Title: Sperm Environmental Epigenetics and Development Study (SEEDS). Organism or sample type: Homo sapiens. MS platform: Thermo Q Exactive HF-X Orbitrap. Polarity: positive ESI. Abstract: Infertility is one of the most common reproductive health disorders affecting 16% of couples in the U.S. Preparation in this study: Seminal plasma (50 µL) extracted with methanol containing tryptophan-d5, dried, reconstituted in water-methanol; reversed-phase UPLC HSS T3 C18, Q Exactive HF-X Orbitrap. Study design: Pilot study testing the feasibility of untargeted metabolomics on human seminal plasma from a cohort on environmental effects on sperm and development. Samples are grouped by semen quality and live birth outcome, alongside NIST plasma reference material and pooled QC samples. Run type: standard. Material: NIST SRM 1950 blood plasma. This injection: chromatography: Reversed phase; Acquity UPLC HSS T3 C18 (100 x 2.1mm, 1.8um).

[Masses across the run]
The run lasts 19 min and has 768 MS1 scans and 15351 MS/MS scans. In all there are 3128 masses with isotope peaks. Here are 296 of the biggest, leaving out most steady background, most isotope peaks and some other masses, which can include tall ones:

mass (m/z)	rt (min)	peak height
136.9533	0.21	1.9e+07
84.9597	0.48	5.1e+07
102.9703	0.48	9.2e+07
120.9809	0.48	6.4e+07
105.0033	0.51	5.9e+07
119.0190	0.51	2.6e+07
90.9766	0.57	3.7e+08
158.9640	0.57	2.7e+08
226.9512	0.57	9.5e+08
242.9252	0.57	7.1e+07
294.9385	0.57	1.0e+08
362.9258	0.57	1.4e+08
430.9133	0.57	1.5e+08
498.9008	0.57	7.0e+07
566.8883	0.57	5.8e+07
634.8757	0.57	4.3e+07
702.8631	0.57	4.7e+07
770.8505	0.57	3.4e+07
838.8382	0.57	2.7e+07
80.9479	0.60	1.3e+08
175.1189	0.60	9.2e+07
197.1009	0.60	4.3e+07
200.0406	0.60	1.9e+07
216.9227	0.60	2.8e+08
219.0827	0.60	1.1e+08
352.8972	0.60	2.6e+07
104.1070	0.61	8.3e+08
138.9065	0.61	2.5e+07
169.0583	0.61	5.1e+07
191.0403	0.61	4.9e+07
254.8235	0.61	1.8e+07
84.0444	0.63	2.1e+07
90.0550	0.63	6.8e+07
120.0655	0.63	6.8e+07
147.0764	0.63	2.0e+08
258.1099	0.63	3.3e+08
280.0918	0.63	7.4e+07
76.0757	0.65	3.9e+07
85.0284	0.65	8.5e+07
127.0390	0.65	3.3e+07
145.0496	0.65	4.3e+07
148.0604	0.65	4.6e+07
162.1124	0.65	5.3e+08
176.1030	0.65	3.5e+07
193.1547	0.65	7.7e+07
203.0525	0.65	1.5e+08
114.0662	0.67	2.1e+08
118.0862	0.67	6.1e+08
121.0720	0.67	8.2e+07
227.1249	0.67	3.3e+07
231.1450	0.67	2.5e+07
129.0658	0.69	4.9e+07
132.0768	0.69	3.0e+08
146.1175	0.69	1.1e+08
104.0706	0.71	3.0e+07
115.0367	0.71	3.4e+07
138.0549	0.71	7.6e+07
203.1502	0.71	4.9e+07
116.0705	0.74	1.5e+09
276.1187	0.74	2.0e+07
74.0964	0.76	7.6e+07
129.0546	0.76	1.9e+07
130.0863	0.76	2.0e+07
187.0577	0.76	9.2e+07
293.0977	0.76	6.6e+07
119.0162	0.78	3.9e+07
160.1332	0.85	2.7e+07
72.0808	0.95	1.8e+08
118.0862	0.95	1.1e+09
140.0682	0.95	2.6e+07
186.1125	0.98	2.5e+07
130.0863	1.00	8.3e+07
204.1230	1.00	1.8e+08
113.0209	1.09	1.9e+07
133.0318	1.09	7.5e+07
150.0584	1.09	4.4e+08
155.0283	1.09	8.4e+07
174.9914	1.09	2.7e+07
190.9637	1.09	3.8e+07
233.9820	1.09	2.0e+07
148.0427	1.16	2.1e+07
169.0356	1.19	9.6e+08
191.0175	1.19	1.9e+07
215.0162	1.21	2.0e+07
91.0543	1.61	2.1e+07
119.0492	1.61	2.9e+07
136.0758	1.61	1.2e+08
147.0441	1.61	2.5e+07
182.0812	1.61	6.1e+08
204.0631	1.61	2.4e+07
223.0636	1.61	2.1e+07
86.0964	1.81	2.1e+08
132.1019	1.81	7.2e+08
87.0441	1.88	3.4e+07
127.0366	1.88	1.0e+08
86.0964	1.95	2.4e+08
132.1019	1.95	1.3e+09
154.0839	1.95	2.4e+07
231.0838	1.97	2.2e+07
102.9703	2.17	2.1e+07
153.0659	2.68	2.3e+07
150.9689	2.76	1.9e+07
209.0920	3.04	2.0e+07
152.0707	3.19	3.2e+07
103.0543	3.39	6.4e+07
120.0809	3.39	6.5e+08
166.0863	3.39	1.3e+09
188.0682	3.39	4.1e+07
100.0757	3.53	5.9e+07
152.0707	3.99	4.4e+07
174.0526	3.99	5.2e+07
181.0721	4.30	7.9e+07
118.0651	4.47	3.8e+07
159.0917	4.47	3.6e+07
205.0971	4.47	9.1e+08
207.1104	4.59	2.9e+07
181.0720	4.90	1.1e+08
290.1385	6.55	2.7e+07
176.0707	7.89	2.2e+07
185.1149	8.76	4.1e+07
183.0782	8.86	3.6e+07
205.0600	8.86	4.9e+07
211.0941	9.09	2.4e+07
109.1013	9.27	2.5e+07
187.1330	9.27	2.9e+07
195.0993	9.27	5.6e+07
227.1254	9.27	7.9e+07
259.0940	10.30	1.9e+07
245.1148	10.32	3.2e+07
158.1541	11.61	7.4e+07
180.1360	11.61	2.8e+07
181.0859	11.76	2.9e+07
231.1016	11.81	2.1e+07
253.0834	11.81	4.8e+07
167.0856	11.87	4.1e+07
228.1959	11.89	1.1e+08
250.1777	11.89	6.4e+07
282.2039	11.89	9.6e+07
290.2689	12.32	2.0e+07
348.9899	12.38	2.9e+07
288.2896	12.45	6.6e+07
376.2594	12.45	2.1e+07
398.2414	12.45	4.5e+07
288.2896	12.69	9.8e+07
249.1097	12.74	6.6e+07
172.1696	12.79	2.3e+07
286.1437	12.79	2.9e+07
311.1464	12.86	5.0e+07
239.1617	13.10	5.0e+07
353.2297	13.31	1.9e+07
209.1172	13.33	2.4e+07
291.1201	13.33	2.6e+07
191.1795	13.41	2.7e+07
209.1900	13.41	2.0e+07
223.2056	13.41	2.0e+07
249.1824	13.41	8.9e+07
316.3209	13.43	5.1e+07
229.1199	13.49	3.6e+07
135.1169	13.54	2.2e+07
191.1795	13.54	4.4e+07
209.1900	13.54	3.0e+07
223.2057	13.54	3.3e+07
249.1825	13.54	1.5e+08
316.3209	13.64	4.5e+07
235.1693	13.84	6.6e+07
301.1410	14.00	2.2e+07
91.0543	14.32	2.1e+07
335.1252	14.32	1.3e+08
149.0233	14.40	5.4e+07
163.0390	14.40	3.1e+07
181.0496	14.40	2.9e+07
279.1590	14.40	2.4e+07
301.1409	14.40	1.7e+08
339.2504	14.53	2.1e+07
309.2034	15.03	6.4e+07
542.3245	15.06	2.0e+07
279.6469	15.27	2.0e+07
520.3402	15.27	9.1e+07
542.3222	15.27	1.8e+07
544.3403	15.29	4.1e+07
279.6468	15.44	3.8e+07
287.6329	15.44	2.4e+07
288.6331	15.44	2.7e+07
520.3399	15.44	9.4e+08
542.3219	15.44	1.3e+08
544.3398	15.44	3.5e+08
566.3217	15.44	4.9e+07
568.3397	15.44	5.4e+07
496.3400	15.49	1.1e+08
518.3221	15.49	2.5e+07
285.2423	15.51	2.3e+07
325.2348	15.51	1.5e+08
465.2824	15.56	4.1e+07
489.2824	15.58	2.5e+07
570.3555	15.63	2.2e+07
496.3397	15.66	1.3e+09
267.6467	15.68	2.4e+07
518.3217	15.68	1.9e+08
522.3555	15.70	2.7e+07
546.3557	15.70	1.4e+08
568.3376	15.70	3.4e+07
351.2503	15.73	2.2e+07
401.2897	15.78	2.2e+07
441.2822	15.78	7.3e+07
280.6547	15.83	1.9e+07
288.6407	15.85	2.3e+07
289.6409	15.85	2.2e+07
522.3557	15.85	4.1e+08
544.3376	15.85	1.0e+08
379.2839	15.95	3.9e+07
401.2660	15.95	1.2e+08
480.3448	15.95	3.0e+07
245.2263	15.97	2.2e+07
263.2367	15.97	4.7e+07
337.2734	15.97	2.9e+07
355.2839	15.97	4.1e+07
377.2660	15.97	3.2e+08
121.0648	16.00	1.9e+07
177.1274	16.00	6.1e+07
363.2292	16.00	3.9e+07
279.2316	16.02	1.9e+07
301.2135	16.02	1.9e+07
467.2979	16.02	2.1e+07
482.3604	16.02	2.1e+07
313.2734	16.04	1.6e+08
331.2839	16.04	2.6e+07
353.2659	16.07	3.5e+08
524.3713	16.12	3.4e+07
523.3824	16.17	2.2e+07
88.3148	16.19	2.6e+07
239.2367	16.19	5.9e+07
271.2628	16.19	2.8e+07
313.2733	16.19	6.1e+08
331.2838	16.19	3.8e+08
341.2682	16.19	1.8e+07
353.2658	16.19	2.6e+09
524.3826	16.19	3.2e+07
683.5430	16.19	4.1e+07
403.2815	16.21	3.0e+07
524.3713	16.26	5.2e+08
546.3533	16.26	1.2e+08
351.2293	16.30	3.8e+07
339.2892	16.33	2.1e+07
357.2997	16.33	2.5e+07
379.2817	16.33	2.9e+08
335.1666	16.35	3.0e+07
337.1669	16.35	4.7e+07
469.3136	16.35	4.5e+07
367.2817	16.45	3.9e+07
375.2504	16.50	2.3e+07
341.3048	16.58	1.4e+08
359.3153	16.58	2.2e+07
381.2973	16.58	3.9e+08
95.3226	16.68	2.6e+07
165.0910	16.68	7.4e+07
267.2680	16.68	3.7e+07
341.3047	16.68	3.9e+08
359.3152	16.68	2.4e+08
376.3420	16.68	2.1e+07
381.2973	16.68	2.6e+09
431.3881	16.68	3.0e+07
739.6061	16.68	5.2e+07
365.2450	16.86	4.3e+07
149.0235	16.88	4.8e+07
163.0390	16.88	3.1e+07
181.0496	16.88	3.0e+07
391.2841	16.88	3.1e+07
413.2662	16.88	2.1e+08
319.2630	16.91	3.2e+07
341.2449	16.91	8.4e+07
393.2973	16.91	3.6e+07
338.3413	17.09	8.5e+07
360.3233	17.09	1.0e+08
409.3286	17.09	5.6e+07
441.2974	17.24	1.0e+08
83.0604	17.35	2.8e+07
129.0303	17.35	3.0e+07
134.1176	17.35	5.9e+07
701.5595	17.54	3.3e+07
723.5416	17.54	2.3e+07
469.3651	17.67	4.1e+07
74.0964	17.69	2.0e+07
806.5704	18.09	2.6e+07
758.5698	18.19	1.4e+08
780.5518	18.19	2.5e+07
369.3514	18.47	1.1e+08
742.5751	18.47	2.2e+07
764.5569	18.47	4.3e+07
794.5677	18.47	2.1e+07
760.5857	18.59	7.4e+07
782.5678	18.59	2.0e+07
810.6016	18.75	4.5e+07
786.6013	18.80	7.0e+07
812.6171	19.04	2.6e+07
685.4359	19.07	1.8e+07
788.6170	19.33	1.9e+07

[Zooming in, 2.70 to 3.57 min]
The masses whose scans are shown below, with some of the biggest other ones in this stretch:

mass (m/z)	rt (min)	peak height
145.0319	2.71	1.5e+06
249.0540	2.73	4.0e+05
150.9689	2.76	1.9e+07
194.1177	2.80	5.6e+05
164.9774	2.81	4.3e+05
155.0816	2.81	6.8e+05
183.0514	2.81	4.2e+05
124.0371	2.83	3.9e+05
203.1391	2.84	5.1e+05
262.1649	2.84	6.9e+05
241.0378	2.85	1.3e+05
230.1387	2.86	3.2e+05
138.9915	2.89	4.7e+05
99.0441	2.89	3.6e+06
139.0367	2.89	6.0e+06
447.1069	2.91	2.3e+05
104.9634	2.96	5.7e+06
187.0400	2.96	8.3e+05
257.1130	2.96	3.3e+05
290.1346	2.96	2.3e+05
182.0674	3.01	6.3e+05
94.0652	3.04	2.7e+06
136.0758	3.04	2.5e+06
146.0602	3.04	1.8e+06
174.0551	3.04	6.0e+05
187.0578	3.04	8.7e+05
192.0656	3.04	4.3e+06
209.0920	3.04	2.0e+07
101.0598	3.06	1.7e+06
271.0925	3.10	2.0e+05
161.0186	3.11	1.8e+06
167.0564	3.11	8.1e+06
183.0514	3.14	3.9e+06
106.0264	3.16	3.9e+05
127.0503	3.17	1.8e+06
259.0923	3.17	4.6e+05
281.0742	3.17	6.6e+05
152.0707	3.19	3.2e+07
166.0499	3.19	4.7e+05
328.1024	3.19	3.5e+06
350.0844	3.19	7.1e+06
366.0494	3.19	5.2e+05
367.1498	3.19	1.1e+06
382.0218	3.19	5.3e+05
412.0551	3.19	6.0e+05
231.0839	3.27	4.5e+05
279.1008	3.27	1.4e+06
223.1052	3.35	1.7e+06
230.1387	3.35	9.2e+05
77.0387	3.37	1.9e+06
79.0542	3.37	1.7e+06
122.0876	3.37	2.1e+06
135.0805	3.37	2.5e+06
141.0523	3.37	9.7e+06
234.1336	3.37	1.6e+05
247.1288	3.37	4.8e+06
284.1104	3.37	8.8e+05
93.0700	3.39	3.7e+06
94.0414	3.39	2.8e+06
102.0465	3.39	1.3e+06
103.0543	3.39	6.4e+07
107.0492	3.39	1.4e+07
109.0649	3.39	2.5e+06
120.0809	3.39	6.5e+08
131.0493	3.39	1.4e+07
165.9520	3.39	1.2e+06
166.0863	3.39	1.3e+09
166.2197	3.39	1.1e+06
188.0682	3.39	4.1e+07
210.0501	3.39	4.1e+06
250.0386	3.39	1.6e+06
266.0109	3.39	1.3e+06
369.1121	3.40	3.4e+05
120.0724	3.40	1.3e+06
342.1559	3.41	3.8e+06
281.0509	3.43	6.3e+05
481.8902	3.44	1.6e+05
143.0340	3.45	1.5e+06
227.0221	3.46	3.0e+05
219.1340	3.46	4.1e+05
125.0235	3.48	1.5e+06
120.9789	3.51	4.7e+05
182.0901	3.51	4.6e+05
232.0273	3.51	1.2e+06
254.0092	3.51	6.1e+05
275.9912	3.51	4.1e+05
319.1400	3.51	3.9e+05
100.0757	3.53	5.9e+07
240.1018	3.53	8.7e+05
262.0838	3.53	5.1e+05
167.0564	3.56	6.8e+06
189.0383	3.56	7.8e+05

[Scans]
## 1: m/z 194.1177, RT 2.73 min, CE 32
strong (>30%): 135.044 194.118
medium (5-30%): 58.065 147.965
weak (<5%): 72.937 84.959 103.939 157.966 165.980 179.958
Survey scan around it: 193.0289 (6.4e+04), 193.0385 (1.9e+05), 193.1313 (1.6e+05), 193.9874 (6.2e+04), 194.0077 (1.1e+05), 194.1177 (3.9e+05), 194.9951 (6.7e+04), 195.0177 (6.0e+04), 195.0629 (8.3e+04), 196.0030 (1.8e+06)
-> Composition C11H16NO2+; not identified further. (p = 0.97).
Peaks: m/z 58.065 C3H8N+; m/z 135.044 C8H7O2+; m/z 194.118 C11H16NO2+ (precursor)

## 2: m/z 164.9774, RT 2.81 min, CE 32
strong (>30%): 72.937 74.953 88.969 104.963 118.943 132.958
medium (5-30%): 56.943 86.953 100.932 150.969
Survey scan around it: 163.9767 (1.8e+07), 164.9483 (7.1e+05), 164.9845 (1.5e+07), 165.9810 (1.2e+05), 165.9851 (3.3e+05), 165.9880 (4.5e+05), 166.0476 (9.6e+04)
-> Reads as inorganic or metal-containing ion. (p = 0.80) The spectrum may be mixed.

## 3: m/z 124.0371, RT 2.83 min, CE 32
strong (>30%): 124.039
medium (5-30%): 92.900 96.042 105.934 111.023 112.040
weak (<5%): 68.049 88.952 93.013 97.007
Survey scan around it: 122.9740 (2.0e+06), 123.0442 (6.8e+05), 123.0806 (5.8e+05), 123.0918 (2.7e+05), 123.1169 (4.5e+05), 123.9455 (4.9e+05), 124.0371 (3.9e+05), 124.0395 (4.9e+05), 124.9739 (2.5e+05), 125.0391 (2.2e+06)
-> Losses from the precursor: CO to 96.042. By mass alone: 68.049 C4H6N+. No confident formula. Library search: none. The spectrum may be mixed.

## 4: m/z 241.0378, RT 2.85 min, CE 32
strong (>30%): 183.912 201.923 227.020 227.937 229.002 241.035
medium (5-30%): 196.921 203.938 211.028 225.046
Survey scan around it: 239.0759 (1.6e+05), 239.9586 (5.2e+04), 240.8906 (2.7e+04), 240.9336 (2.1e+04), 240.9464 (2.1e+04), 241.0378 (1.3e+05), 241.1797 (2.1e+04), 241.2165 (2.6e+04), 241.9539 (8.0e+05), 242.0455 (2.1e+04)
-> Reads as metal adduct ion. (p = 0.59)

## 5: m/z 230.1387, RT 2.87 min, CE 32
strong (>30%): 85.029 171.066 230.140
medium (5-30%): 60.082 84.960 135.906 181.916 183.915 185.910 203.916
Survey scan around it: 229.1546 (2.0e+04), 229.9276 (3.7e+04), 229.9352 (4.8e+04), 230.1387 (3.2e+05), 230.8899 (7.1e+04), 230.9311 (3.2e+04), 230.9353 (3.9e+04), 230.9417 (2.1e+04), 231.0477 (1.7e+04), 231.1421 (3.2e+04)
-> Level 3: CAR 4:1 | C11H19NO4 | [M+H]+.
Peaks: m/z 60.082 C3H10N+; m/z 85.029 C4H5O2+; m/z 171.066 C8H11O4+; m/z 230.140 C11H20NO4+ (precursor)

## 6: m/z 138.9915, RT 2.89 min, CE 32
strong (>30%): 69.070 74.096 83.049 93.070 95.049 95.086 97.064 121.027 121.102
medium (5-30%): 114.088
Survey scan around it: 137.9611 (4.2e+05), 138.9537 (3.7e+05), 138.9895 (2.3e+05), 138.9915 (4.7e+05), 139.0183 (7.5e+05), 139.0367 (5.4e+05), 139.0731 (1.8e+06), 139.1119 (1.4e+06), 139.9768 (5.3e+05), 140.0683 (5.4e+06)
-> No confident formula. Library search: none. The spectrum may be mixed.

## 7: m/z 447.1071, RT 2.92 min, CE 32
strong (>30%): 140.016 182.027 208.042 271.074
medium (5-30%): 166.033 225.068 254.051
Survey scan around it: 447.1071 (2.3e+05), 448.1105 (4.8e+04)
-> Ion C17H23N2O10S+, likely [M+H]+ of C17H22N2O10S; structure open. (p = 0.97). Likely class: Carboxylic acids and derivatives.
Chance of each structure for C17H22N2O10S [M+H]+: CC(=O)Nc1ccc(OC2OC(C(=O)O)C(O)C(O)C2O)c(SCC(N)C(=O)O)c1 (in silico) 0.09; CC(=O)Nc1ccc(O)c(SCC(N)C(=O)OC2OC(C(=O)O)C(O)C(O)C2O)c1 (in silico) 0.03; other 0.88
Peaks: m/z 140.016 C6H6NOS+; m/z 166.033 C8H8NOS+; m/z 182.027 C8H8NO2S+; m/z 208.042 C10H10NO2S+; m/z 254.051 C7H12NO9+; m/z 271.074 C11H15N2O4S+

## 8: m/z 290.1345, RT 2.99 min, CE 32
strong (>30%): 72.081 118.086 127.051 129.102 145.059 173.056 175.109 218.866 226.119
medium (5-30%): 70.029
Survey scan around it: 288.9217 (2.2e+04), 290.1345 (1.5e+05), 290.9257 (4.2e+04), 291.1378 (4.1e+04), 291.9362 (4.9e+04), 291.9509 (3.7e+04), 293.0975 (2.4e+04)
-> Ion C11H20N3O6+, likely [M+H]+ of C11H19N3O6; structure open. (p = 0.96).
Chance of each structure for C11H19N3O6 [M+H]+: Asp-Gly-Val, CC(C)C(NC(=O)CNC(=O)C(N)CC(=O)O)C(=O)O 0.14; CC(C)C(NC(=O)CNC(=O)CC(N)C(=O)O)C(=O)O (in silico) 0.04; other 0.82
Peaks: m/z 70.029 C3H4NO+; m/z 72.081 C4H10N+; m/z 118.086 C5H12NO2+; m/z 127.051 C5H7N2O2+; m/z 129.102 C6H13N2O+; m/z 173.056 C6H9N2O4+; m/z 226.119 C10H16N3O3+

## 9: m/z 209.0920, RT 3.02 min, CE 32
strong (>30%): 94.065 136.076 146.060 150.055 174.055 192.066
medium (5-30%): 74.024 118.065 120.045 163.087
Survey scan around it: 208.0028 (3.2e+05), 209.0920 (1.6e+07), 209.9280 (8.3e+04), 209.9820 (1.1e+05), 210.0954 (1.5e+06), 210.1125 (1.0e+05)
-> Kynurenine, C10H12N2O3, [M+H]+, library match (level 2). SMILES Nc1ccccc1C(=O)CC(N)C(=O)O Regioisomers cannot be ruled out by MS2. Class: Organic oxygen compounds > Organooxygen compounds.
Peaks: m/z 74.024 C2H4NO2+; m/z 94.065 C6H8N+ from *c1ccccc1N; m/z 118.065 C8H8N+; m/z 120.045 C7H6NO+ from *C(=O)c1ccccc1N; m/z 136.076 C8H10NO+ from *CC(=O)c1ccccc1N; m/z 146.060 C9H8NO+; m/z 150.055 C8H8NO2+; m/z 163.087 C9H11N2O+; m/z 174.055 C10H8NO2+; m/z 192.066 C10H10NO3+

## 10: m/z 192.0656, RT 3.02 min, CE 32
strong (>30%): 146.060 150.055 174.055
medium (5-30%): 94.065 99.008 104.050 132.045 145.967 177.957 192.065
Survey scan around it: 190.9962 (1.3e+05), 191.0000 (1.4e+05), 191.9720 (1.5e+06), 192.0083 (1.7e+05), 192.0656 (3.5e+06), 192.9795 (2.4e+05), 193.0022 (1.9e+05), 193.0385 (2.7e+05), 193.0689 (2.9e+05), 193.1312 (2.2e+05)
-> Comes out with scan 9, and together they fit one molecule, C10H12N2O3, as [M+H]+ there and [M+H-NH3]+ here. So this ion is probably C10H10NO3+.
Peaks: m/z 94.065 C6H8N+; m/z 99.008 C4H3O3+; m/z 104.050 C7H6N+; m/z 132.045 C8H6NO+; m/z 146.060 C9H8NO+; m/z 150.055 C8H8NO2+; m/z 174.055 C10H8NO2+; m/z 192.065 C10H10NO3+ (precursor)

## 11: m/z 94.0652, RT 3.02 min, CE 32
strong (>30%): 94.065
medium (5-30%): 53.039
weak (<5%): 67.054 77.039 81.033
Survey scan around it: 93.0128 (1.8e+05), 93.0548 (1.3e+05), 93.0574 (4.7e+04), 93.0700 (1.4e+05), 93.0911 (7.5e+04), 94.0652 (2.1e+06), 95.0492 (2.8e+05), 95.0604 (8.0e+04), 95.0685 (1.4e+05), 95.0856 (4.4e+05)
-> Comes out with scan 9, whose fragments include this mass, so it may be a piece formed before the scan. Going by this scan only: Composition C6H8N+; not identified further. Possibly formed in the source. (p = 1.00).
Peaks: m/z 53.039 C4H5+; m/z 67.054 C5H7+; m/z 77.039 C6H5+; m/z 94.065 C6H8N+ (precursor)

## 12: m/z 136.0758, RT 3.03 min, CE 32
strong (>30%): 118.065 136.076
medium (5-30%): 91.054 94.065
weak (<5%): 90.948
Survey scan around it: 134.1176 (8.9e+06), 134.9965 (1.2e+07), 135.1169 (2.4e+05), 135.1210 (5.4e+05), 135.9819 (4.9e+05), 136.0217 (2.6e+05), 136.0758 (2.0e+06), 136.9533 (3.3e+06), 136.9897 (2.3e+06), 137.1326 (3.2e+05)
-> Comes out with scan 9, which has this ion among its fragments, so it may be a piece broken off in the ion source. Going by this scan only: Composition C8H10NO+; not identified further. Possibly formed in the source. (p = 0.98).
Peaks: m/z 91.054 C7H7+; m/z 94.065 C6H8N+; m/z 118.065 C8H8N+; m/z 136.076 C8H10NO+ (precursor)

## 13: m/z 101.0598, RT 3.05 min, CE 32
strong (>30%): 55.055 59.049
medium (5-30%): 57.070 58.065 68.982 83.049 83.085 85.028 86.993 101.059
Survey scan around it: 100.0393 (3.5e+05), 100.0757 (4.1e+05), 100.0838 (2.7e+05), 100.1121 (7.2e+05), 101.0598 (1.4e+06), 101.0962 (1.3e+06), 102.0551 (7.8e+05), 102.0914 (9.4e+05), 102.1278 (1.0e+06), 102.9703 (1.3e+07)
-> Ion C5H9O2+, likely [M+H]+ of C5H8O2; structure open. (p = 0.94). Likely class: Lactones.
Chance of each structure for C5H8O2 [M+H]+: 5-valerolactone, O=C1CCCCO1 0.31; pent-2-enoic acid, CCC=CC(=O)O 0.09; 4-ethyloxetan-2-one, CCC1CC(=O)O1 0.05; other 0.55
Peaks: m/z 55.055 C4H7+; m/z 57.070 C4H9+; m/z 59.049 C3H7O+; m/z 83.049 C5H7O+; m/z 85.028 C4H5O2+; m/z 101.059 C5H9O2+ (precursor)

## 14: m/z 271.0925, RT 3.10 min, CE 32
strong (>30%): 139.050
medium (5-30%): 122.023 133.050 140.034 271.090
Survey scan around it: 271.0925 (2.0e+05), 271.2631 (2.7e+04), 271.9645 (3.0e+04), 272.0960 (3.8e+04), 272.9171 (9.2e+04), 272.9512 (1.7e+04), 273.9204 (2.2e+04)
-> Ion C11H15N2O6+, likely [M+H]+ of C11H14N2O6; structure open. (p = 0.85).
Chance of each structure for C11H14N2O6 [M+H]+: 1 Beta-ribofuranosylpyridin-4-one 3-carboxamide, NC(=O)c1cn(C2OC(CO)C(O)C2O)ccc1=O 0.07; NC(=O)c1cccn(C2OC(CO)C(O)C2O)c1=O 0.06; other 0.87
Peaks: m/z 122.023 C6H4NO2+; m/z 133.050 C5H9O4+; m/z 139.050 C6H7N2O2+; m/z 140.034 C6H6NO3+; m/z 271.090 C11H15N2O6+ (precursor)

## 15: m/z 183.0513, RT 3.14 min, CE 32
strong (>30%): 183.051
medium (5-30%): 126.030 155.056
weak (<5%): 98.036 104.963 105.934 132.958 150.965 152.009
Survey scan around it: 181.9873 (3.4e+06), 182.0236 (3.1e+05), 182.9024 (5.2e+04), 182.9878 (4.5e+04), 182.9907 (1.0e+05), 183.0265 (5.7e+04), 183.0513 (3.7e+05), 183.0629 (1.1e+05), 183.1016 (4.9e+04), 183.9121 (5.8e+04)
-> Ion C6H7N4O3+, likely [M+H]+ of C6H6N4O3; structure open. (p = 0.97). Likely class: Imidazopyrimidines.
Chance of each structure for C6H6N4O3 [M+H]+: 1-methyluric acid, Cn1c(=O)[nH]c2[nH]c(=O)[nH]c2c1=O 0.36; 3-methyl-4,9-dihydropurine-2,6,8-trione, CN1C(=O)NC(=O)C2=NC(=O)NC21 0.28; CN1C(=O)NC(=N)C(=NC=O)C1=O 0.17; 2-methoxy-7,9-dihydro-1H-purine-6,8-dione, COc1nc2[nH]c(=O)[nH]c2c(=O)[nH]1 0.08; other 0.11
Peaks: m/z 98.036 C3H4N3O+; m/z 126.030 C4H4N3O2+; m/z 155.056 C5H7N4O2+; m/z 183.051 C6H7N4O3+ (precursor)

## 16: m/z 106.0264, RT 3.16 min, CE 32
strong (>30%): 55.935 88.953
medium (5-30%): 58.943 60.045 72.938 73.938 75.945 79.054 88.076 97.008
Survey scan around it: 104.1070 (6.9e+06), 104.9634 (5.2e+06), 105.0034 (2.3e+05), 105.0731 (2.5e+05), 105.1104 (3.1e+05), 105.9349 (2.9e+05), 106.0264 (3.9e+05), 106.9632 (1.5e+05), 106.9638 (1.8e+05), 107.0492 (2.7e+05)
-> No confident formula. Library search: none. The spectrum may be mixed.

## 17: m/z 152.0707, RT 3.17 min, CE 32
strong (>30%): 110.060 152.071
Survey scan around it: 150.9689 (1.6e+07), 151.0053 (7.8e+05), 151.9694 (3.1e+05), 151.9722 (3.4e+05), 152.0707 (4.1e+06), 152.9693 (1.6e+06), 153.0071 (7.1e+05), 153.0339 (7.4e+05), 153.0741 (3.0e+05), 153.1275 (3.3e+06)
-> Composition C8H10NO2+; not identified further. (p = 1.00).
Peaks: m/z 110.060 C6H8NO+; m/z 152.071 C8H10NO2+ (precursor)

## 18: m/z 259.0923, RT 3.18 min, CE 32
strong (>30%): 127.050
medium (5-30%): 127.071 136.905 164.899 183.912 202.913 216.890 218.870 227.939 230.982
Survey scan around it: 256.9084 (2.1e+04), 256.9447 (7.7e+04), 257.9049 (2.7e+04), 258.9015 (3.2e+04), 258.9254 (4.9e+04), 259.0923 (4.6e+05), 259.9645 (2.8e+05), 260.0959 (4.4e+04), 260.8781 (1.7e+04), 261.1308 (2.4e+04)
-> Ion C10H15N2O6+, likely [M+H]+ of C10H14N2O6; structure open. (p = 0.97).
Chance of each structure for C10H14N2O6 [M+H]+: 5-Methyluridine, Cc1cn(C2OC(CO)C(O)C2O)c(=O)[nH]c1=O 0.18; Imidazoleacetic acid riboside, O=C(O)Cc1cn(C2OC(CO)C(O)C2O)cn1 0.08; O=C(O)Cc1cncn1C1OC(CO)C(O)C1O 0.05; other 0.69
Peaks: m/z 127.050 C5H7N2O2+

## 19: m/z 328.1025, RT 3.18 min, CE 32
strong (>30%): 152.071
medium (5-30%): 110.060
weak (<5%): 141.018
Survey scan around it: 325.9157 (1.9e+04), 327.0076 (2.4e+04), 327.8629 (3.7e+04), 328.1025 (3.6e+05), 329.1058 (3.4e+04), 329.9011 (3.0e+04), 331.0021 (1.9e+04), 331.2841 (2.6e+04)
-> Level 2: Acetaminophen glucuronide | C14H17NO8 | [M+H]+ | CC(=O)Nc1ccc(OC2OC(C(=O)O)C(O)C(O)C2O)cc1 Stereochemistry is not determined. Belongs to Organic oxygen compounds / Organooxygen compounds.
Peaks: m/z 110.060 C6H8NO+; m/z 141.018 C6H5O4+; m/z 152.071 C8H10NO2+

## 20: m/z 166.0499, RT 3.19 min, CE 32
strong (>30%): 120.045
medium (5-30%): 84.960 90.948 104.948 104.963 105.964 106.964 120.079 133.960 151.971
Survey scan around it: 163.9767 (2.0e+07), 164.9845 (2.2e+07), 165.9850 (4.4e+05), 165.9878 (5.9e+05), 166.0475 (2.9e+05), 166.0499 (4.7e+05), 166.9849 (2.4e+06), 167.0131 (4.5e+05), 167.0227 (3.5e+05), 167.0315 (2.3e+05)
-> Best ion formula, uncertain: C8H8NO3+. Much of the strong signal is not assigned to this ion. The spectrum may be mixed.

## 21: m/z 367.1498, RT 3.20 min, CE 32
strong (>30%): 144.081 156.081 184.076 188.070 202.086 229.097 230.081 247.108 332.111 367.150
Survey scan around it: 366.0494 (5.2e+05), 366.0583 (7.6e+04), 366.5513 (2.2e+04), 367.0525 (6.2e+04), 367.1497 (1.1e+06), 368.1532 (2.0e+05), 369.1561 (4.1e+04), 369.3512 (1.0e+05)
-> Tentative formulas, best first: C17H23N2O7+, score 0.93. If right, neutral C17H22N2O7, [M+H]+. If C17H23N2O7+: fragment formulas: 247.108 C13H15N2O3+, 230.081 C13H12NO3+, 229.097 C13H13N2O2+, 202.086 C12H12NO2+, 188.070 C11H10NO2+, 184.076 C12H10NO+, 156.081 C11H10N+, 144.081 C10H10N+. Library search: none.

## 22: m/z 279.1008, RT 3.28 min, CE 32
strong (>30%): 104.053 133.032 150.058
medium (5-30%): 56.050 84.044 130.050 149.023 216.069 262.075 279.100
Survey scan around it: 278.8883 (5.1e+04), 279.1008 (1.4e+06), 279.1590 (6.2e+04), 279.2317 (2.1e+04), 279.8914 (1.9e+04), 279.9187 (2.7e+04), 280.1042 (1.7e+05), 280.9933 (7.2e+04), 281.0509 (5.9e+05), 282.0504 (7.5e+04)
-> Level 2: gamma-Glutamylmethionine | C10H18N2O5S | [M+H]+ | CSCCC(N=C(O)CCC(N)C(=O)O)C(=O)O. (Organic acids and derivatives > Carboxylic acids and derivatives).
Peaks: m/z 56.050 C3H6N+; m/z 84.044 C4H6NO+; m/z 104.053 C4H10NS+; m/z 130.050 C5H8NO3+; m/z 133.032 C5H9O2S+ from *C(CCSC)C(=O)O; m/z 150.058 C5H12NO2S+; m/z 216.069 C9H14NO3S+; m/z 262.075 C10H16NO5S+; m/z 279.100 C10H19N2O5S+ (precursor)

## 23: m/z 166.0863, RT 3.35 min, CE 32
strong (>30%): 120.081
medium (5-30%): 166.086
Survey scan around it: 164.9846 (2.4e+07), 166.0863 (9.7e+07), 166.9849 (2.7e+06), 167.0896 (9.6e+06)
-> [M+H]+ of Phenylalanine (C9H11NO2); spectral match. NC(Cc1ccccc1)C(=O)O No standard was run, so an isomer is possible. (Organic acids and derivatives / Carboxylic acids and derivatives).
Peaks: m/z 120.081 C8H10N+; m/z 166.086 C9H12NO2+ (precursor)

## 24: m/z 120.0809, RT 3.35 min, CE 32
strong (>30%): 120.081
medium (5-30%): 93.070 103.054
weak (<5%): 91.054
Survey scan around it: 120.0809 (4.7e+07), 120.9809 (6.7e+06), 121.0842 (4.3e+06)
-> Appears at about the same time as scan 23, which has this ion among its fragments, so it may be a piece broken off in the ion source. Going by this scan only: Composition C8H10N+; not identified further. Possibly formed in the source. (p = 1.00).
Peaks: m/z 91.054 C7H7+; m/z 93.070 C7H9+; m/z 103.054 C8H7+; m/z 120.081 C8H10N+ (precursor)

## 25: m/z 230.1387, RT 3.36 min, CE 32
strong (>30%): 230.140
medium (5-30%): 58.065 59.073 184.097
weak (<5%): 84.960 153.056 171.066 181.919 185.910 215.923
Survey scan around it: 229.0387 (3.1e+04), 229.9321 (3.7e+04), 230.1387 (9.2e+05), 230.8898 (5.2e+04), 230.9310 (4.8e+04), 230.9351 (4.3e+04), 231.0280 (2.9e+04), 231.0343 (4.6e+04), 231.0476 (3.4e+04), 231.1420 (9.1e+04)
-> Composition C11H20NO4+; not identified further. (p = 0.96).
Peaks: m/z 58.065 C3H8N+; m/z 171.066 C8H11O4+; m/z 184.097 C9H14NO3+; m/z 230.140 C11H20NO4+ (precursor)

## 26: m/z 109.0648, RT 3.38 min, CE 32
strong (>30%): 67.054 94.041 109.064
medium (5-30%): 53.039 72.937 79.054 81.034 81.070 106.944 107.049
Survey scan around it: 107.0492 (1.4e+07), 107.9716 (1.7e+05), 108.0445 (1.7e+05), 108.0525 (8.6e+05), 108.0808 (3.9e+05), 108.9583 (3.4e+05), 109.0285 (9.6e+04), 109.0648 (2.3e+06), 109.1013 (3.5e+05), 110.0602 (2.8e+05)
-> Ion C7H9O+, likely [M+H]+ of C7H8O; structure open. (p = 0.92).
Chance of each structure for C7H8O [M+H]+: p-cresol, Cc1ccc(O)cc1 0.09; O-Cresol, Cc1ccccc1O 0.09; Cc1cccc(O)c1 0.05; Benzyl alcohol, OCc1ccccc1 0.04; other 0.73
Peaks: m/z 53.039 C4H5+; m/z 67.054 C5H7+; m/z 79.054 C6H7+; m/z 81.034 C5H5O+; m/z 81.070 C6H9+; m/z 94.041 C6H6O+•; m/z 109.064 C7H9O+ (precursor)

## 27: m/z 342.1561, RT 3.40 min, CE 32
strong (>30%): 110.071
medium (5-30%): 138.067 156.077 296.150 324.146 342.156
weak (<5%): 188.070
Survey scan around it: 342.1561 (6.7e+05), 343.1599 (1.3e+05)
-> [M+H]+, C17H19N5O3, NC(Cc1c[nH]cn1)C(=O)NC(Cc1c[nH]c2ccccc12)C(=O)O, His Trp from METLIN [level 2]. Compound class: Organic acids and derivatives > Carboxylic acids and derivatives.
Peaks: m/z 110.071 C5H8N3+ histidine immonium; m/z 138.067 C6H8N3O+ from *C(=O)C(N)Cc1c[nH]cn1; m/z 156.077 C6H10N3O2+; m/z 188.070 C11H10NO2+ from *C(Cc1c[nH]c2ccccc12)C(=O)O; m/z 296.150 C16H18N5O+; m/z 324.146 C17H18N5O2+; m/z 342.156 C17H20N5O3+ (precursor)

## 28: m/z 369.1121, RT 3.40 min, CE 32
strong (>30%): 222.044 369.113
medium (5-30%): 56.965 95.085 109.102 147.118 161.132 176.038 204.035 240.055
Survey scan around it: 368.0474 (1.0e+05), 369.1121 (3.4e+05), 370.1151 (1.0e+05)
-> By mass alone: 161.132 C12H17+, 109.102 C8H13+, 95.085 C7H11+. No confident formula. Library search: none.

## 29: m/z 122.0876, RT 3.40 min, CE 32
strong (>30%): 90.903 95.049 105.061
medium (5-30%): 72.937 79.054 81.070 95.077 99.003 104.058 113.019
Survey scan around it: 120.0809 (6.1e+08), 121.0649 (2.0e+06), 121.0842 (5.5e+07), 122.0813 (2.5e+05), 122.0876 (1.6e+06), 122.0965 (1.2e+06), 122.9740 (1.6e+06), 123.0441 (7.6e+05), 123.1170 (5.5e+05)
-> Losses from the precursor: NH3 to 105.061. No confident formula. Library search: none. The spectrum may be mixed.

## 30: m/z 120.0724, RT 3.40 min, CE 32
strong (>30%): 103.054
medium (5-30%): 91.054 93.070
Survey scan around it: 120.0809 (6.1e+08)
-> No confident formula. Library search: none. The spectrum may be mixed.

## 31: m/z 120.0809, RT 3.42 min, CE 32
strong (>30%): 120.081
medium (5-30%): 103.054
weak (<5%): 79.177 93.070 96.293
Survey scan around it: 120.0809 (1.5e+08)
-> Appears at about the same time as scan 23, which has this ion among its fragments, so it may be a piece formed before the scan. Without that clue: Composition C8H10N+; not identified further. Possibly formed in the source. (p = 1.00).
Peaks: m/z 93.070 C7H9+; m/z 103.054 C8H7+; m/z 120.081 C8H10N+ (precursor)

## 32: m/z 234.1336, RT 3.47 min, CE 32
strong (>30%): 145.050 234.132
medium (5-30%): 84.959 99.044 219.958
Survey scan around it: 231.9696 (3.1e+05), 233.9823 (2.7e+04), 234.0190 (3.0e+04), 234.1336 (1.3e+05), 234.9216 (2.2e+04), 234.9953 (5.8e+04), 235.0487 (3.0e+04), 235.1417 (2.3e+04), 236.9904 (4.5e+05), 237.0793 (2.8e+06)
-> Composition C10H20NO5+; not identified further. (p = 0.96).
Peaks: m/z 99.044 C5H7O2+; m/z 145.050 C6H9O4+; m/z 234.132 C10H20NO5+ (precursor)

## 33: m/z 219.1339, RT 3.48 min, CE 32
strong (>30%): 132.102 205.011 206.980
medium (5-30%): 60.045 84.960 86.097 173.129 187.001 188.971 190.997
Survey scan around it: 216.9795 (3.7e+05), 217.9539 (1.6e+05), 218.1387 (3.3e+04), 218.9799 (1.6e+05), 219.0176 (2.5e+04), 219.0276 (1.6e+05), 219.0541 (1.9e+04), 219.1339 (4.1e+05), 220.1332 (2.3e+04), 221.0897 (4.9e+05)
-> Composition C9H19N2O4+; not identified further. Much of the strong signal is not assigned to this ion.

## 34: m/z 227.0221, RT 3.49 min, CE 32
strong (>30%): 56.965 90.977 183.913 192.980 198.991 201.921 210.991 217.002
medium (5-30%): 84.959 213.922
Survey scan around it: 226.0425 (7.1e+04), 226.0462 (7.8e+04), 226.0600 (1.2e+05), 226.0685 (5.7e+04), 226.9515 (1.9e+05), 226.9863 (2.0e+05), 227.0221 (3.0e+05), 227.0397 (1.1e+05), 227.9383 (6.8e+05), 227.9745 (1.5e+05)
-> Reads as inorganic or metal-containing ion. (p = 0.80) The spectrum may be mixed.

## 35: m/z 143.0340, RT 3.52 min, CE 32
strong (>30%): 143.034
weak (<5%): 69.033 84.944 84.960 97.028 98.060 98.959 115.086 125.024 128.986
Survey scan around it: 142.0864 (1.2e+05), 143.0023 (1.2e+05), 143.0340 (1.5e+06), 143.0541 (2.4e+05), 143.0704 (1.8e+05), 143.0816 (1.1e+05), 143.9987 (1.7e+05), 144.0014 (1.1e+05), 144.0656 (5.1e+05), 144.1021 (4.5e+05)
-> Ion C6H7O4+, likely [M+H]+ of C6H6O4; structure open.

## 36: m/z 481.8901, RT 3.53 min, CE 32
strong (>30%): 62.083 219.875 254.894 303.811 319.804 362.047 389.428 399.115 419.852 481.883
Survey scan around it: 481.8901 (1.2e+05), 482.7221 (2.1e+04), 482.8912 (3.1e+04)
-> Reads as inorganic or metal-containing ion. A better scan would help confirm this. (p = 0.78)

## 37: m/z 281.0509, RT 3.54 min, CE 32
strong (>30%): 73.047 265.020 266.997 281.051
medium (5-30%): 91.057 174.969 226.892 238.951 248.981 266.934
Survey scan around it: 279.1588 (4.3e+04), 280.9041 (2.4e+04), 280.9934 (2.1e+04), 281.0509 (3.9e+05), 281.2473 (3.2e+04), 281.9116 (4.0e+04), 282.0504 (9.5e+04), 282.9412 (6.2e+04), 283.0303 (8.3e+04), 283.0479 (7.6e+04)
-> Reads as siloxane background ion. (p = 0.95)

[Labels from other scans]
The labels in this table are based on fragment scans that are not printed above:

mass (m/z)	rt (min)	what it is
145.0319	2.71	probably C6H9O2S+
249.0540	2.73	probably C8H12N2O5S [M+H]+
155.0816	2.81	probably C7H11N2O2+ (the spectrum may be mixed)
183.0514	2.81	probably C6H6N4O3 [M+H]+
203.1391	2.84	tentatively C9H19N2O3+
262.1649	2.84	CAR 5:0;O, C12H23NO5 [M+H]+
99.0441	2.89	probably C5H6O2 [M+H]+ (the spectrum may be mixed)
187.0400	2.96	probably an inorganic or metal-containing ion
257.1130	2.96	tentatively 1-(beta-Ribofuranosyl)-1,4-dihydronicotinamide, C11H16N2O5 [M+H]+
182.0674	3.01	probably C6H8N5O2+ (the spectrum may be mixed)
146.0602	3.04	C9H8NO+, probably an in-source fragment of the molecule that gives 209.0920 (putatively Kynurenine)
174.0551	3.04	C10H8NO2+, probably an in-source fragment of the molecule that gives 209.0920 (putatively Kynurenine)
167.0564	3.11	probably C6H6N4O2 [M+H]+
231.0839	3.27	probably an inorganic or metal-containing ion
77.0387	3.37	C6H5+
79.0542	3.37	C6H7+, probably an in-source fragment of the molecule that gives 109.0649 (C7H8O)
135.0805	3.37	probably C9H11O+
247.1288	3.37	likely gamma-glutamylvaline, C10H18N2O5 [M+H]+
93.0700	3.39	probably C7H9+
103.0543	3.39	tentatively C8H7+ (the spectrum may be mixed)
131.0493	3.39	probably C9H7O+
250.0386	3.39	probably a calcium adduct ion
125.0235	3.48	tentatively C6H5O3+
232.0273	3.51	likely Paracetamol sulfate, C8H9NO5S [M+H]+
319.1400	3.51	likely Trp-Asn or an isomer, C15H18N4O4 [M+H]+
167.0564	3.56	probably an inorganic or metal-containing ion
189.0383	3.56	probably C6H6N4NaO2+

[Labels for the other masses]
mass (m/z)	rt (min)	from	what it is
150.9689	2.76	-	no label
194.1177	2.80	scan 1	C11H16NO2+
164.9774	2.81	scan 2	probably an inorganic or metal-containing ion
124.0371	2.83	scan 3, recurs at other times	no label (perhaps background, or a peak's tail)
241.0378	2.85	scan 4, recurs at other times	probably a metal adduct ion (perhaps background, or a peak's tail)
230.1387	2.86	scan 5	CAR 4:1, C11H19NO4 [M+H]+
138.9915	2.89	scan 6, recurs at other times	no label (perhaps background, or a peak's tail)
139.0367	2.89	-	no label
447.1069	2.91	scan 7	probably C17H22N2O10S [M+H]+
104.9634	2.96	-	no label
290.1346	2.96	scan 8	probably C11H19N3O6 [M+H]+
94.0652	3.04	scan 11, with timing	C6H8N+, probably an in-source fragment of the molecule that gives 209.0920 (putatively Kynurenine)
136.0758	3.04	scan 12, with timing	C8H10NO+, probably an in-source fragment of the molecule that gives 209.0920 (putatively Kynurenine)
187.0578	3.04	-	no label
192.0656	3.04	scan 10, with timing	probably [M+H-NH3]+ of the molecule that gives 209.0920 (putatively Kynurenine)
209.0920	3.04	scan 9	putatively Kynurenine, C10H12N2O3 [M+H]+
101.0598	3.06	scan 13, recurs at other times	probably C5H8O2 [M+H]+ (perhaps background, or a peak's tail)
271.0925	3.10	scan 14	probably C11H14N2O6 [M+H]+
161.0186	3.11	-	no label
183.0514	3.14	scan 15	probably C6H6N4O3 [M+H]+
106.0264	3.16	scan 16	no label
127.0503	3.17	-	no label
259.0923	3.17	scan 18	probably C10H14N2O6 [M+H]+
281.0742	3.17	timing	probably [M+Na]+ of the molecule that gives 259.0923 (C10H14N2O6)
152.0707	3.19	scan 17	C8H10NO2+
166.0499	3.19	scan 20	tentatively C8H8NO3+ (the spectrum may be mixed)
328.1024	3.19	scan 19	putatively Acetaminophen glucuronide or an isomer, C14H17NO8 [M+H]+
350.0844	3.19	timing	probably [M+Na]+ of the molecule that gives 328.1024 (putatively Acetaminophen glucuronide or an isomer)
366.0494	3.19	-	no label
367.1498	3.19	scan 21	no label
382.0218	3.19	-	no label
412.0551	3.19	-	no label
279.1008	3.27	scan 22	putatively gamma-Glutamylmethionine, C10H18N2O5S [M+H]+
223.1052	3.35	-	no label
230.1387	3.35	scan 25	C11H20NO4+
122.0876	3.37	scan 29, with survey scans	probably an isotope peak of 120.0809
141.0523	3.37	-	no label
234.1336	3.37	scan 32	C10H20NO5+
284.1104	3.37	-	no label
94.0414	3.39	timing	probably an in-source fragment of the molecule that gives 109.0649 (C7H8O)
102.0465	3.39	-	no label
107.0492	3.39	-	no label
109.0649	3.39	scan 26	probably C7H8O [M+H]+
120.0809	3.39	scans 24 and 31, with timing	C8H10N+, probably an in-source fragment of the molecule that gives 166.0863 (putatively Phenylalanine)
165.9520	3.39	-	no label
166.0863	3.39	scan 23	putatively Phenylalanine, C9H11NO2 [M+H]+
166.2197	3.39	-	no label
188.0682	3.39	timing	probably [M+Na]+ of the molecule that gives 166.0863 (putatively Phenylalanine)
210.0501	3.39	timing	probably [M+2Na-H]+ of the molecule that gives 166.0863 (putatively Phenylalanine)
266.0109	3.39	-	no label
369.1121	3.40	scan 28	no label
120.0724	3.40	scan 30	no label
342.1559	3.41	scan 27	putatively His Trp from METLIN, C17H19N5O3 [M+H]+
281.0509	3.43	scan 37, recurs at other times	probably a siloxane background ion (perhaps background, or a peak's tail)
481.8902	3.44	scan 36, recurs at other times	probably an inorganic or metal-containing ion (perhaps background, or a peak's tail)
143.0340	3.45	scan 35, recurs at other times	probably C6H6O4 [M+H]+ (perhaps background, or a peak's tail)
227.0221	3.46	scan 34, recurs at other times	probably an inorganic or metal-containing ion (perhaps background, or a peak's tail)
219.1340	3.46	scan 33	probably C9H19N2O4+ (the spectrum may be mixed)
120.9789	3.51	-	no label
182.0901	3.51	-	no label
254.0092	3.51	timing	probably [M+Na]+ of the molecule that gives 232.0273 (likely Paracetamol sulfate)
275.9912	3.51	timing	probably [M+2Na-H]+ of the molecule that gives 232.0273 (likely Paracetamol sulfate)
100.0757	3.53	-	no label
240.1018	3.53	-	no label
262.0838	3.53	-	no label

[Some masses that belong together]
- At 3.04 min, 6 masses probably come from one molecule, putatively Kynurenine (C10H12N2O3): 209.0920 [M+H]+, 192.0656 [M+H-NH3]+, 94.0652 fragment, 136.0758 fragment, 146.0602 fragment and 174.0551 fragment.
- At 3.17 min, 2 masses probably come from one molecule, C10H14N2O6: 259.0923 [M+H]+ and 281.0742 [M+Na]+.
- At 3.19 min, 2 masses probably come from one molecule, putatively Acetaminophen glucuronide or an isomer (C14H17NO8): 328.1024 [M+H]+ and 350.0844 [M+Na]+.
- At 3.39 min, 4 masses probably come from one molecule, putatively Phenylalanine (C9H11NO2): 166.0863 [M+H]+, 188.0682 [M+Na]+, 210.0501 [M+2Na-H]+ and 120.0809 fragment.
- At 3.39 min, 3 masses probably come from one molecule, C7H8O: 109.0649 [M+H]+, 79.0542 fragment and 94.0414 fragment.
- At 3.51 min, 3 masses probably come from one molecule, likely Paracetamol sulfate (C8H9NO5S): 232.0273 [M+H]+, 254.0092 [M+Na]+ and 275.9912 [M+2Na-H]+.